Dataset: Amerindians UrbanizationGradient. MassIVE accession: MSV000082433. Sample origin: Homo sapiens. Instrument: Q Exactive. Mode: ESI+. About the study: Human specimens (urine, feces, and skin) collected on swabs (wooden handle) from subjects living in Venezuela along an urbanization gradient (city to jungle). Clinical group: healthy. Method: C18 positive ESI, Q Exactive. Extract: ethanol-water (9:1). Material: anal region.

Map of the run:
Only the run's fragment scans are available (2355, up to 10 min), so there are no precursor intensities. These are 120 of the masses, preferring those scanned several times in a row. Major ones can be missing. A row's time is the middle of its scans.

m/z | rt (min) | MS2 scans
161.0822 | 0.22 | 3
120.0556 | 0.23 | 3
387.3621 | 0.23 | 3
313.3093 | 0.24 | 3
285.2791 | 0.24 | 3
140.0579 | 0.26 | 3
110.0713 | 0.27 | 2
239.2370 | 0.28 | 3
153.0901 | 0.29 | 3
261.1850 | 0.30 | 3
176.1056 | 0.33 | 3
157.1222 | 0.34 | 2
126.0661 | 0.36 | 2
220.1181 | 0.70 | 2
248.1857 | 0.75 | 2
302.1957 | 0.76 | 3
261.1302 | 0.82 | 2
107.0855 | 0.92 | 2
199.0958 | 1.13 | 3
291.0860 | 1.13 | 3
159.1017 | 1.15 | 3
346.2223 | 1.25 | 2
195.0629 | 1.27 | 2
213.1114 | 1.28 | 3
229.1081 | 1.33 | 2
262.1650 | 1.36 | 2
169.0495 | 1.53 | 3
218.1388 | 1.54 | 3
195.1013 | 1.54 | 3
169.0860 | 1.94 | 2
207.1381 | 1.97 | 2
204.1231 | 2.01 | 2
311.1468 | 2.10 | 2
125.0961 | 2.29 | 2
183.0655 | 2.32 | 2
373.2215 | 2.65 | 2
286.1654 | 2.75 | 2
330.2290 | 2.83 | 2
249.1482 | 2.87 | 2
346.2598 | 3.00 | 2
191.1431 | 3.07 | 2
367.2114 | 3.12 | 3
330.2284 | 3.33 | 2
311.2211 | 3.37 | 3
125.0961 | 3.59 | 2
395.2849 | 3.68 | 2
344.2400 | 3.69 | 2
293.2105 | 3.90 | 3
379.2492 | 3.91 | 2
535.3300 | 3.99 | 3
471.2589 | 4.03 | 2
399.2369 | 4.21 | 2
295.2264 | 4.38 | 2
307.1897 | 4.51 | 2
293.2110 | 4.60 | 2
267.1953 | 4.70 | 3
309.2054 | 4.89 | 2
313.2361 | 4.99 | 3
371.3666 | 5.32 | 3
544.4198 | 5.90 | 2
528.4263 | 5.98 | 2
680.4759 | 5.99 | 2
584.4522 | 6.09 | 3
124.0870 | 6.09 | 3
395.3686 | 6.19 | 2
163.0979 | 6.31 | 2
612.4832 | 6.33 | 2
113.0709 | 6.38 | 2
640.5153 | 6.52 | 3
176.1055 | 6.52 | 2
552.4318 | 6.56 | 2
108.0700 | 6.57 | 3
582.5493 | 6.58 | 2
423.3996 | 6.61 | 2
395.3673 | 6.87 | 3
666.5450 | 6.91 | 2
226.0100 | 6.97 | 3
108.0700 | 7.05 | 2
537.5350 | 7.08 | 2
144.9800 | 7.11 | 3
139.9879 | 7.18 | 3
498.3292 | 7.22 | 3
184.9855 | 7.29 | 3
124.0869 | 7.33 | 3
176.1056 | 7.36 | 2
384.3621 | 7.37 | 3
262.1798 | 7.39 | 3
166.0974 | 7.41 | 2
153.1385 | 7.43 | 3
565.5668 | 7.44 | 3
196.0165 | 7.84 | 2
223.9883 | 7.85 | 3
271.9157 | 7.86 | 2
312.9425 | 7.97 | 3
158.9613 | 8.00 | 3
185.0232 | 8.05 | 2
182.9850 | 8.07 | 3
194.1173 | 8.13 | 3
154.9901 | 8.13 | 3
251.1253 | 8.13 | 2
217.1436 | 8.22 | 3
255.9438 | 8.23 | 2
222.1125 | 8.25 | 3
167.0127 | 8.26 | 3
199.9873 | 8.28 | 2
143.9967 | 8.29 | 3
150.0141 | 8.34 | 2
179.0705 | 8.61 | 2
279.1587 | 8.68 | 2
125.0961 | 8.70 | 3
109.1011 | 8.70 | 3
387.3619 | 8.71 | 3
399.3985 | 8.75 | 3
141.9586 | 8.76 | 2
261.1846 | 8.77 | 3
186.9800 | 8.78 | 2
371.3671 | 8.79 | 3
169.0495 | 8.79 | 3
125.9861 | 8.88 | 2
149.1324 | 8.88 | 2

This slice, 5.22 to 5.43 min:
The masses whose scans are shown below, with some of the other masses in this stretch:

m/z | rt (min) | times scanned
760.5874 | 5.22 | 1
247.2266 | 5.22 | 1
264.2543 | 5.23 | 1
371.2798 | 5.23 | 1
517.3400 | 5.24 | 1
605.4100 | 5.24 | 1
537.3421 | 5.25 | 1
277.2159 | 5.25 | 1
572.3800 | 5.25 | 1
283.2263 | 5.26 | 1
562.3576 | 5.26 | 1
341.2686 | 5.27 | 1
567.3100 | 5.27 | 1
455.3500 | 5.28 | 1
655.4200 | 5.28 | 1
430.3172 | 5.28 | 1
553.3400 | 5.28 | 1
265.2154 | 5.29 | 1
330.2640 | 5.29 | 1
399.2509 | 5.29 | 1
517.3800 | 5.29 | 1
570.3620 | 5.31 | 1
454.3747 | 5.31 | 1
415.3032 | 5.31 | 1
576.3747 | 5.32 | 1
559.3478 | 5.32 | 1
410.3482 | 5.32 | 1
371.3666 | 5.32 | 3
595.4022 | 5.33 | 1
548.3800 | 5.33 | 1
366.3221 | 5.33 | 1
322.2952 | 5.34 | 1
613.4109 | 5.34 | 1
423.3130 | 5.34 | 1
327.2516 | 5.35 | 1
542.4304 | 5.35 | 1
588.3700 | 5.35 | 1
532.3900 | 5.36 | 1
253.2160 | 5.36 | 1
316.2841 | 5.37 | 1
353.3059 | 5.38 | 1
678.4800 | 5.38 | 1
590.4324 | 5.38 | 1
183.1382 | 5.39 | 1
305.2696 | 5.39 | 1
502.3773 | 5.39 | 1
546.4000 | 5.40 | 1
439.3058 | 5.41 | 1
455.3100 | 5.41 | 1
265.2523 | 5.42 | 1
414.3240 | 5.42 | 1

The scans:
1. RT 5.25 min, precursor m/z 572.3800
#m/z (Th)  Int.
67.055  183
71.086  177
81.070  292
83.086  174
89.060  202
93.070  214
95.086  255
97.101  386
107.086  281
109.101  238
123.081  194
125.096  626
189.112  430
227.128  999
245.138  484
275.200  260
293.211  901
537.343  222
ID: C30H54NO9+; most likely C30H50O9 as [M+NH4]+. No structure assigned. This scan alone may not settle the call. (p = 0.76).
Peaks:
- 67.055 C5H7+
- 71.086 C5H11+
- 81.070 C6H9+
- 83.086 C6H11+
- 89.060 C4H9O2+
- 93.070 C7H9+
- 95.086 C7H11+
- 97.101 C7H13+
- 107.086 C8H11+
- 109.101 C8H13+
- 189.112 C9H17O4+
- 227.128 C12H19O4+
- 245.138 C12H21O5+
- 275.200 C18H27O2+
- 293.211 C18H29O3+
- 537.343 C30H49O8+ (loss of H2O + NH3)

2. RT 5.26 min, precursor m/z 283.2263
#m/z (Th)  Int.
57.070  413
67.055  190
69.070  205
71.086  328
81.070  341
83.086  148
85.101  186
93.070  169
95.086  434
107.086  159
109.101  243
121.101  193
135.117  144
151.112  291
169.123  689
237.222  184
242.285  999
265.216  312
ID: Composition C17H31O3+; not identified further. This scan alone may not settle the call. (p = 0.96).
Peaks:
- 57.070 C4H9+
- 67.055 C5H7+
- 69.070 C5H9+
- 71.086 C5H11+
- 81.070 C6H9+
- 83.086 C6H11+
- 85.101 C6H13+
- 93.070 C7H9+
- 95.086 C7H11+
- 107.086 C8H11+
- 109.101 C8H13+
- 135.117 C10H15+
- 151.112 C10H15O+
- 169.123 C10H17O2+
- 237.222 C16H29O+ (loss of CH2O2)
- 265.216 C17H29O2+ (loss of H2O)

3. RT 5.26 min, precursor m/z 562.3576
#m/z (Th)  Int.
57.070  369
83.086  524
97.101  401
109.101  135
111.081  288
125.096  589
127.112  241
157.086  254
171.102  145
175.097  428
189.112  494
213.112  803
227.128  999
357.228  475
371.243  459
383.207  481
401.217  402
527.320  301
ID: Tentative composition C28H52NO10+.
Peaks:
- 57.070 C4H9+
- 83.086 C6H11+
- 97.101 C7H13+
- 109.101 C8H13+
- 111.081 C7H11O+
- 127.112 C8H15O+
- 157.086 C8H13O3+
- 171.102 C9H15O3+
- 175.097 C8H15O4+
- 189.112 C9H17O4+
- 213.112 C11H17O4+
- 227.128 C12H19O4+
- 357.228 C19H33O6+
- 371.243 C20H35O6+
- 401.217 C20H33O8+
- 527.320 C28H47O9+ (loss of H2O + NH3)

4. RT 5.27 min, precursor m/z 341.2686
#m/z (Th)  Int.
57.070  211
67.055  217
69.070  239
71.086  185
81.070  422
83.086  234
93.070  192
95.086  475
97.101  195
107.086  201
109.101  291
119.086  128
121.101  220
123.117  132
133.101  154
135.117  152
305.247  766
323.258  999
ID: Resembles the [M+H-H2O]+ spectrum of 8-hydroxy-8-(3-octyloxiran-2-yl)octanoic acid (CCCCCCCCC1OC1C(O)CCCCCCC(=O)O, m/z 297.2424); the precursor differs by +C2H4O. Ion formula C20H37O4+. Treat the relationship as a lead only.
Peaks:
- 57.070 C4H9+
- 67.055 C5H7+
- 69.070 C5H9+
- 71.086 C5H11+
- 81.070 C6H9+
- 83.086 C6H11+
- 93.070 C7H9+
- 95.086 C7H11+
- 97.101 C7H13+
- 107.086 C8H11+
- 109.101 C8H13+
- 119.086 C9H11+
- 123.117 C9H15+
- 135.117 C10H15+
- 305.247 C20H33O2+ (loss of 2 H2O)
- 323.258 C20H35O3+ (loss of H2O)

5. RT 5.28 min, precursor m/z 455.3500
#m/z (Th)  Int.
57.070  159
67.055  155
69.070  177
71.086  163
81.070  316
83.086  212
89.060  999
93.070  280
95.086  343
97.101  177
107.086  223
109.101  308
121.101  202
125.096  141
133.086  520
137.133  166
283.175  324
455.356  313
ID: Tentative composition C30H47O3+. This scan alone may not settle the call. (p = 0.84).
Peaks:
- 57.070 C4H9+
- 67.055 C5H7+
- 69.070 C5H9+
- 71.086 C5H11+
- 81.070 C6H9+
- 83.086 C6H11+
- 93.070 C7H9+
- 95.086 C7H11+
- 97.101 C7H13+
- 107.086 C8H11+
- 109.101 C8H13+
- 137.133 C10H17+
- 455.356 C30H47O3+ precursor

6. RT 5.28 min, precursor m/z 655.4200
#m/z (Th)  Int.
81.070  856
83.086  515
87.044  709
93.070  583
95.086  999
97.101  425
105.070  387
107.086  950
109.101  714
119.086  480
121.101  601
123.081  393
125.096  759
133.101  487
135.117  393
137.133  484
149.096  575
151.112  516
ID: Fragments with one fitting formula: 151.112 C10H15O+, 137.133 C10H17+, 135.117 C10H15+, 119.086 C9H11+, 109.101 C8H13+, 107.086 C8H11+, 105.070 C8H9+, 97.101 C7H13+, 95.086 C7H11+, 93.070 C7H9+, 87.044 C4H7O2+, 83.086 C6H11+, 81.070 C6H9+. Candidate ion formulas, none certain: C39H59O8+ 0.46. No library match.

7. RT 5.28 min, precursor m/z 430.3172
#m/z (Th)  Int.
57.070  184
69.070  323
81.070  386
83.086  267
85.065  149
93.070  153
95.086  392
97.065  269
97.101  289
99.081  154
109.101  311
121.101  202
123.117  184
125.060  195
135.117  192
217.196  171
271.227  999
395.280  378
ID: C23H44NO6+; most likely C23H40O6 as [M+NH4]+. No structure assigned. This scan alone may not settle the call. (p = 0.81).
Peaks:
- 57.070 C4H9+
- 69.070 C5H9+
- 81.070 C6H9+
- 83.086 C6H11+
- 85.065 C5H9O+
- 93.070 C7H9+
- 95.086 C7H11+
- 97.065 C6H9O+
- 97.101 C7H13+
- 99.081 C6H11O+
- 109.101 C8H13+
- 123.117 C9H15+
- 125.060 C7H9O2+
- 135.117 C10H15+
- 217.196 C16H25+
- 271.227 C16H31O3+
- 395.280 C23H39O5+ (loss of H2O + NH3)

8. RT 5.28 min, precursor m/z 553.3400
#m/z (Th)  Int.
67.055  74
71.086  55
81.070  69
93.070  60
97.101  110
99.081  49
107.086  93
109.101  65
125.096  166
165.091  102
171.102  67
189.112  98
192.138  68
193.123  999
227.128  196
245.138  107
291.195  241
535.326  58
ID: Fragments with one fitting formula: 171.102 C9H15O3+, 109.101 C8H13+, 107.086 C8H11+, 97.101 C7H13+, 93.070 C7H9+, 81.070 C6H9+, 71.086 C5H11+, 67.055 C5H7+. Candidate ion formulas, none certain: C30H49O9+ 0.41; C29H50N2O6P+ 0.14. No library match.

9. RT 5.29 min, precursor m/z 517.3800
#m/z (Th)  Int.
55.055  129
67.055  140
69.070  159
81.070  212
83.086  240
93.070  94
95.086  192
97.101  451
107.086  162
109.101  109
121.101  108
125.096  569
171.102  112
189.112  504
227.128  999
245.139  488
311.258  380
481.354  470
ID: Fragments with one fitting formula: 109.101 C8H13+, 107.086 C8H11+, 97.101 C7H13+, 95.086 C7H11+, 93.070 C7H9+, 83.086 C6H11+, 81.070 C6H9+, 69.070 C5H9+, 67.055 C5H7+, 55.055 C4H7+. Formula: undetermined. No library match.

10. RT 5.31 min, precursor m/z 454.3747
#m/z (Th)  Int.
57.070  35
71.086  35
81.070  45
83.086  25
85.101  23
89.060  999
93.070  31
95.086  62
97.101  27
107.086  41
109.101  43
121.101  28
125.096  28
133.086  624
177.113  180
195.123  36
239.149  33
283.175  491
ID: Tentatively CCCCCCCCCCCOCCOCCOCCOCCOCCOCCO or a related isomer (C23H48O7, [M+NH4]+). (p = 0.63). Likely class: Organooxygen compounds.
Peaks:
- 81.070 C6H9+
- 89.060 C4H9O2+
- 95.086 C7H11+
- 107.086 C8H11+
- 109.101 C8H13+
- 177.113 C8H17O4+
- 283.175 C12H27O7+

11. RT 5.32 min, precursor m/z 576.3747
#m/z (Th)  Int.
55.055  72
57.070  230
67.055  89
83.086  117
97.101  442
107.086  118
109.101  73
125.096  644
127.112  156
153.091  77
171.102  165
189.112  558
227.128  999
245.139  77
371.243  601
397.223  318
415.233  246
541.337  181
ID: Tentative composition C29H54NO10+.
Peaks:
- 55.055 C4H7+
- 57.070 C4H9+
- 67.055 C5H7+
- 83.086 C6H11+
- 97.101 C7H13+
- 107.086 C8H11+
- 109.101 C8H13+
- 127.112 C8H15O+
- 153.091 C9H13O2+
- 171.102 C9H15O3+
- 189.112 C9H17O4+
- 227.128 C12H19O4+
- 245.139 C12H21O5+
- 371.243 C20H35O6+
- 415.233 C21H35O8+
- 541.337 C29H49O9+ (loss of H2O + NH3)

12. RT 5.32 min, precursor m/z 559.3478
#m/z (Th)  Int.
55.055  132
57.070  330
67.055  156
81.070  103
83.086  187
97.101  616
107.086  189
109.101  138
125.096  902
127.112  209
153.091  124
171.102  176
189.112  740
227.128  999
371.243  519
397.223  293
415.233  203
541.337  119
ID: Tentative composition C29H51O10+.
Peaks:
- 55.055 C4H7+
- 57.070 C4H9+
- 67.055 C5H7+
- 81.070 C6H9+
- 83.086 C6H11+
- 97.101 C7H13+
- 107.086 C8H11+
- 109.101 C8H13+
- 127.112 C8H15O+
- 153.091 C9H13O2+
- 171.102 C9H15O3+
- 189.112 C9H17O4+
- 227.128 C12H19O4+
- 371.243 C20H35O6+
- 397.223 C21H33O7+
- 415.233 C21H35O8+
- 541.337 C29H49O9+ (loss of H2O)

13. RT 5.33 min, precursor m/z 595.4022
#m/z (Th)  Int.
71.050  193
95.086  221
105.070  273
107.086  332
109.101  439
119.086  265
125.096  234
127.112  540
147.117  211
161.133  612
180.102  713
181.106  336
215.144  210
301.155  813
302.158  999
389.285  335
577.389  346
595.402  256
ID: Tentative composition C37H55O6+. This scan alone may not settle the call. (p = 0.72).
Peaks:
- 71.050 C4H7O+
- 95.086 C7H11+
- 105.070 C8H9+
- 107.086 C8H11+
- 109.101 C8H13+
- 119.086 C9H11+
- 127.112 C8H15O+
- 147.117 C11H15+
- 161.133 C12H17+
- 215.144 C15H19O+
- 389.285 C28H37O+
- 577.389 C37H53O5+ (loss of H2O)
- 595.402 C37H55O6+ precursor

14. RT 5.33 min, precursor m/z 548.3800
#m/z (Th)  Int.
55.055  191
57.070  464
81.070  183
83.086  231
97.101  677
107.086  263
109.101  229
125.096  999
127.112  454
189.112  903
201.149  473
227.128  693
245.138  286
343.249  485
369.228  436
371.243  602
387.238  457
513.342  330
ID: Tentative composition C28H54NO9+.
Peaks:
- 55.055 C4H7+
- 57.070 C4H9+
- 81.070 C6H9+
- 83.086 C6H11+
- 97.101 C7H13+
- 107.086 C8H11+
- 109.101 C8H13+
- 127.112 C8H15O+
- 189.112 C9H17O4+
- 201.149 C11H21O3+
- 227.128 C12H19O4+
- 245.138 C12H21O5+
- 343.249 C19H35O5+
- 371.243 C20H35O6+
- 387.238 C20H35O7+
- 513.342 C28H49O8+ (loss of H2O + NH3)

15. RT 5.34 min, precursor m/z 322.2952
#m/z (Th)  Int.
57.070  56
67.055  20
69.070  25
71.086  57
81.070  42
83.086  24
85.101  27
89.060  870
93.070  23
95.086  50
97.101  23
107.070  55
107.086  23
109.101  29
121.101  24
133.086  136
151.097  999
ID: Likely 2-[2-(2-undecoxyethoxy)ethoxy]ethanol, CCCCCCCCCCCOCCOCCOCCO or a close isomer (C17H36O4, [M+NH4]+). (p = 0.70). Likely class: Organooxygen compounds.
Peaks:
- 57.070 C4H9+
- 71.086 C5H11+
- 81.070 C6H9+
- 95.086 C7H11+
- 107.070 C4H11O3+
- 151.097 C6H15O4+

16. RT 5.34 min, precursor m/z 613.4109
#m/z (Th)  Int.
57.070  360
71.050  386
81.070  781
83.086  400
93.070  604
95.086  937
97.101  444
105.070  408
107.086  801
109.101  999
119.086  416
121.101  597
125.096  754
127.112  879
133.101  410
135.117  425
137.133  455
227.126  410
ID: Tentative composition C37H57O7+. Another ion of the same compound would help confirm this. (p = 0.58).
Peaks:
- 57.070 C4H9+
- 71.050 C4H7O+
- 81.070 C6H9+
- 83.086 C6H11+
- 93.070 C7H9+
- 95.086 C7H11+
- 97.101 C7H13+
- 105.070 C8H9+
- 107.086 C8H11+
- 109.101 C8H13+
- 119.086 C9H11+
- 127.112 C8H15O+
- 135.117 C10H15+
- 137.133 C10H17+

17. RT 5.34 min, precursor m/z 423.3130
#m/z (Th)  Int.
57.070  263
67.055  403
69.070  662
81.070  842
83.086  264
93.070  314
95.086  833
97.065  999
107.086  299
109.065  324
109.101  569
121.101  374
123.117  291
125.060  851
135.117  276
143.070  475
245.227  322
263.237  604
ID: C25H43O5+; most likely C25H42O5 as [M+H]+. No structure assigned. (p = 0.80).
Peaks:
- 57.070 C4H9+
- 67.055 C5H7+
- 69.070 C5H9+
- 81.070 C6H9+
- 83.086 C6H11+
- 93.070 C7H9+
- 95.086 C7H11+
- 97.065 C6H9O+
- 107.086 C8H11+
- 109.065 C7H9O+
- 109.101 C8H13+
- 123.117 C9H15+
- 125.060 C7H9O2+
- 135.117 C10H15+
- 143.070 C7H11O3+
- 245.227 C18H29+
- 263.237 C18H31O+

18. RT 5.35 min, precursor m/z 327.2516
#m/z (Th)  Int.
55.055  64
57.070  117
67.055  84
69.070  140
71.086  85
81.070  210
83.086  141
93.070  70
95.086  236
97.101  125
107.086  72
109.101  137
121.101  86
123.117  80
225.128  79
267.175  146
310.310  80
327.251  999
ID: Elutes with scan 15, and the two masses fit one molecule, C17H36O4, as [M+NH4]+ there and [M+Na]+ here. Without that clue: Fragments with one fitting formula: 123.117 C9H15+, 109.101 C8H13+, 107.086 C8H11+, 97.101 C7H13+, 95.086 C7H11+, 93.070 C7H9+, 83.086 C6H11+, 81.070 C6H9+, 71.086 C5H11+, 69.070 C5H9+, 67.055 C5H7+, 57.070 C4H9+, 55.055 C4H7+. Formula: undetermined. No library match.

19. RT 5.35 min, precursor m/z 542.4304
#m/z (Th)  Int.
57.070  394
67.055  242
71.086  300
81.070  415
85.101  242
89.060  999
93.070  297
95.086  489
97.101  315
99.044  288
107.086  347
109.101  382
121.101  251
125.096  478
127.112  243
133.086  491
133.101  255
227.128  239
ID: Tentatively CCCCCCCCCCCOCCOCCOCCOCCOCCOCCOCCOCCO or a related isomer (C27H56O9, [M+NH4]+). (p = 0.51). Likely class: Organooxygen compounds.
Peaks:
- 57.070 C4H9+
- 67.055 C5H7+
- 71.086 C5H11+
- 81.070 C6H9+
- 85.101 C6H13+
- 89.060 C4H9O2+
- 93.070 C7H9+
- 95.086 C7H11+
- 97.101 C7H13+
- 99.044 C5H7O2+
- 107.086 C8H11+
- 109.101 C8H13+
- 127.112 C8H15O+
- 227.128 C12H19O4+
Ranked candidates for C27H56O9 [M+NH4]+:
- 0.42 CCCCCCCCCCCOCCOCCOCCOCCOCCOCCOCCOCCO
- 0.58 other

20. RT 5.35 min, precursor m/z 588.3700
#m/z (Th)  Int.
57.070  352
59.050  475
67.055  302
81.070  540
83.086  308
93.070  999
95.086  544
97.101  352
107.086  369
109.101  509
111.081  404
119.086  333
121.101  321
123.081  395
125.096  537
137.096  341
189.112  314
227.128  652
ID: Fragments with one fitting formula: 137.096 C9H13O+, 119.086 C9H11+, 109.101 C8H13+, 107.086 C8H11+, 97.101 C7H13+, 95.086 C7H11+, 93.070 C7H9+, 83.086 C6H11+, 81.070 C6H9+, 67.055 C5H7+, 59.050 C3H7O+, 57.070 C4H9+. Candidate ion formulas, none certain: C37H50NO5+ 0.22. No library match.

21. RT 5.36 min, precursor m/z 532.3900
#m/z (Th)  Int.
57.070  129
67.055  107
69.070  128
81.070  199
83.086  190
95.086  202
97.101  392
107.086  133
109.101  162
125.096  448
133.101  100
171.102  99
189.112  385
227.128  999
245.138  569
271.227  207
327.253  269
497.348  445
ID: Fragments with one fitting formula: 109.101 C8H13+, 107.086 C8H11+, 97.101 C7H13+, 95.086 C7H11+, 83.086 C6H11+, 81.070 C6H9+, 69.070 C5H9+, 67.055 C5H7+, 57.070 C4H9+. Formula: undetermined. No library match.

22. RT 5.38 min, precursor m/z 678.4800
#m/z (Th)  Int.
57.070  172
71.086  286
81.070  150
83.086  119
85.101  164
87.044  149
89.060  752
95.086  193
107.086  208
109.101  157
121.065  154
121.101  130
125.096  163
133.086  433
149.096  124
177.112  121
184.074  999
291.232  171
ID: Fragments with one fitting formula: 109.101 C8H13+, 107.086 C8H11+, 95.086 C7H11+, 89.060 C4H9O2+, 87.044 C4H7O2+, 85.101 C6H13+, 83.086 C6H11+, 81.070 C6H9+, 71.086 C5H11+, 57.070 C4H9+. Commonly read as 89.060 (polyethylene glycol unit), though other structures fit. Formula: undetermined. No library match.

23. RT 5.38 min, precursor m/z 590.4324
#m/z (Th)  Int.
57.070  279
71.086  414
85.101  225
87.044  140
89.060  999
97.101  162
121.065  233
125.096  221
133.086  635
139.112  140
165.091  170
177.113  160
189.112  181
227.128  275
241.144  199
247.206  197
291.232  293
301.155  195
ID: Fragments with one fitting formula: 97.101 C7H13+, 89.060 C4H9O2+, 87.044 C4H7O2+, 85.101 C6H13+, 71.086 C5H11+, 57.070 C4H9+. Commonly read as 89.060 (polyethylene glycol unit), though other structures fit. Formula: undetermined. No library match.

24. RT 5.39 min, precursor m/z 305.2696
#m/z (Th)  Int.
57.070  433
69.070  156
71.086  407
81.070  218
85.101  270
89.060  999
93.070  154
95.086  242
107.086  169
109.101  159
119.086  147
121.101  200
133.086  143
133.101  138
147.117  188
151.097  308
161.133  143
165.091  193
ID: Elutes with scan 15, and together they fit one molecule, C17H36O4, as [M+NH4]+ there and [M+H]+ here. Tentatively 2-[2-(2-undecoxyethoxy)ethoxy]ethanol, CCCCCCCCCCCOCCOCCOCCO or a related isomer (C17H36O4, [M+H]+). (p = 0.60). Likely class: Organooxygen compounds.
Peaks:
- 57.070 C4H9+
- 69.070 C5H9+
- 71.086 C5H11+
- 81.070 C6H9+
- 85.101 C6H13+
- 93.070 C7H9+
- 95.086 C7H11+
- 107.086 C8H11+
- 109.101 C8H13+
- 119.086 C9H11+
- 147.117 C11H15+
- 151.097 C6H15O4+
- 161.133 C12H17+

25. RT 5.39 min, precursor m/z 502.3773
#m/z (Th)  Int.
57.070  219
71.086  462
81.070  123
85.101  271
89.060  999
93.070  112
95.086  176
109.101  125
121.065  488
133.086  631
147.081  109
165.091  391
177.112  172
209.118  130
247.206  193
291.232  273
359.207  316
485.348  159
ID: Tentatively CCCCCCCCCc1ccc(OCCOCCOCCOCCOCCOCCO)cc1 or a related isomer (C27H48O7, [M+NH4]+). (p = 0.52).
Peaks:
- 57.070 C4H9+
- 71.086 C5H11+
- 81.070 C6H9+
- 85.101 C6H13+
- 93.070 C7H9+
- 95.086 C7H11+
- 109.101 C8H13+
- 121.065 C8H9O+
- 147.081 C10H11O+
- 165.091 C10H13O2+
- 209.118 C12H17O3+
- 247.206 C17H27O+
- 359.207 C18H31O7+
- 485.348 C27H49O7+ (loss of NH3)
Ranked candidates for C27H48O7 [M+NH4]+:
- 0.19 CCCCCCCCCc1ccc(OCCOCCOCCOCCOCCOCCO)cc1
- 0.06 CCCCCCC(C)(C)c1ccc(OCCOCCOCCOCCOCCOCCO)cc1
- 0.03 CCCCCCCCCc1ccccc1OCCOCCOCCOCCOCCOCCO
- 0.72 other

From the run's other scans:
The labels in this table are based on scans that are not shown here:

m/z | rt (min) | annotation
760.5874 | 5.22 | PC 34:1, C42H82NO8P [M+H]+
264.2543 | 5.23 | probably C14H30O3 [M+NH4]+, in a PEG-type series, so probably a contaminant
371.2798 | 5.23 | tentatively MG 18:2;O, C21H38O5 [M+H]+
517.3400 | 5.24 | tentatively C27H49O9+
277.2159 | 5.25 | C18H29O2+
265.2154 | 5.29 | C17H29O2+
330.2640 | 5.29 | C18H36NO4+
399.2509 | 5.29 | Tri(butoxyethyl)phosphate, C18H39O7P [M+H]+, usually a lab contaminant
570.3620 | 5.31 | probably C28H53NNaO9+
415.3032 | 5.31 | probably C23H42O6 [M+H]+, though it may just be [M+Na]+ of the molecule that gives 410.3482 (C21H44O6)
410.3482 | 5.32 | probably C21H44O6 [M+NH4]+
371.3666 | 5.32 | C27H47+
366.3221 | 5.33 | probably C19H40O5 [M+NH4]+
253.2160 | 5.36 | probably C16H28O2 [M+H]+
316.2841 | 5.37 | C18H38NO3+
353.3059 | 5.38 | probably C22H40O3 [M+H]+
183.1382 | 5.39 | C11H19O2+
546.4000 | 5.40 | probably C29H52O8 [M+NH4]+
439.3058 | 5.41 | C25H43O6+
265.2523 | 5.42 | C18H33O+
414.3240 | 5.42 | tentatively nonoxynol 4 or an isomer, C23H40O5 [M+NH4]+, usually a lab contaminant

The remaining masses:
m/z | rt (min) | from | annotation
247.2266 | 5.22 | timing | probably [M+H]+ of the molecule that gives 264.2543 (C14H30O3), in a PEG-type series, so probably a contaminant
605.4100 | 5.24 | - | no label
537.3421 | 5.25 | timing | probably [M+H-H2O]+ of the molecule that gives 572.3800 (C30H50O9)
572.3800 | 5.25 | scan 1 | probably C30H50O9 [M+NH4]+
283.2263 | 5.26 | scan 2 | probably C17H31O3+
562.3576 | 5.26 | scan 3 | tentatively C28H52NO10+
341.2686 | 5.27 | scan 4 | C20H37O4+
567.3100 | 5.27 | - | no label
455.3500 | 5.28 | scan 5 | tentatively C30H47O3+
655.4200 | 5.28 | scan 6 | no label
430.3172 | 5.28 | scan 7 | probably C23H40O6 [M+NH4]+
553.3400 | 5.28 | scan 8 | no label
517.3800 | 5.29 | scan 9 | no label
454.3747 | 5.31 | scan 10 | tentatively CCCCCCCCCCCOCCOCCOCCOCCOCCOCCO or an isomer, C23H48O7 [M+NH4]+, usually a lab contaminant
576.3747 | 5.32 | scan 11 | tentatively C29H54NO10+
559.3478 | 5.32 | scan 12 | tentatively C29H51O10+
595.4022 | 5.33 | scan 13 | tentatively C37H55O6+
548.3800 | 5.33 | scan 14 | tentatively C28H54NO9+
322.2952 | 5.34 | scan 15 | likely 2-[2-(2-undecoxyethoxy)ethoxy]ethanol or an isomer, C17H36O4 [M+NH4]+, usually a lab contaminant
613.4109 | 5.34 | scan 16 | tentatively C37H57O7+
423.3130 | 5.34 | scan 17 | probably C25H42O5 [M+H]+
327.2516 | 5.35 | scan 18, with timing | probably [M+Na]+ of the molecule that gives 322.2952 (likely 2-[2-(2-undecoxyethoxy)ethoxy]ethanol or an isomer), usually a lab contaminant
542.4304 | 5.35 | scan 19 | tentatively CCCCCCCCCCCOCCOCCOCCOCCOCCOCCOCCOCCO or an isomer, C27H56O9 [M+NH4]+, usually a lab contaminant
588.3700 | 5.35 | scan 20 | no label
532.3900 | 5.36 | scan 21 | no label
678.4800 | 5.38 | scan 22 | no label
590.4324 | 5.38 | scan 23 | no label
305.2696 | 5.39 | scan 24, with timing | probably [M+H]+ of the molecule that gives 322.2952 (likely 2-[2-(2-undecoxyethoxy)ethoxy]ethanol or an isomer), usually a lab contaminant
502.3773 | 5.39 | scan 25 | tentatively CCCCCCCCCc1ccc(OCCOCCOCCOCCOCCOCCO)cc1 or an isomer, C27H48O7 [M+NH4]+, usually a lab contaminant
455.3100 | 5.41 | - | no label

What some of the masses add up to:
- At 5.23 min, 2 masses probably come from one molecule, C14H30O3, in a PEG-type series, so probably a contaminant: 264.2543 [M+NH4]+ and 247.2266 [M+H]+.
- At 5.25 min, 2 masses probably come from one molecule, C30H50O9: 572.3800 [M+NH4]+ and 537.3421 [M+H-H2O]+.
- At 5.34 min, 3 masses probably come from one molecule, likely 2-[2-(2-undecoxyethoxy)ethoxy]ethanol or an isomer (C17H36O4), usually a lab contaminant: 322.2952 [M+NH4]+, 305.2696 [M+H]+ and 327.2516 [M+Na]+.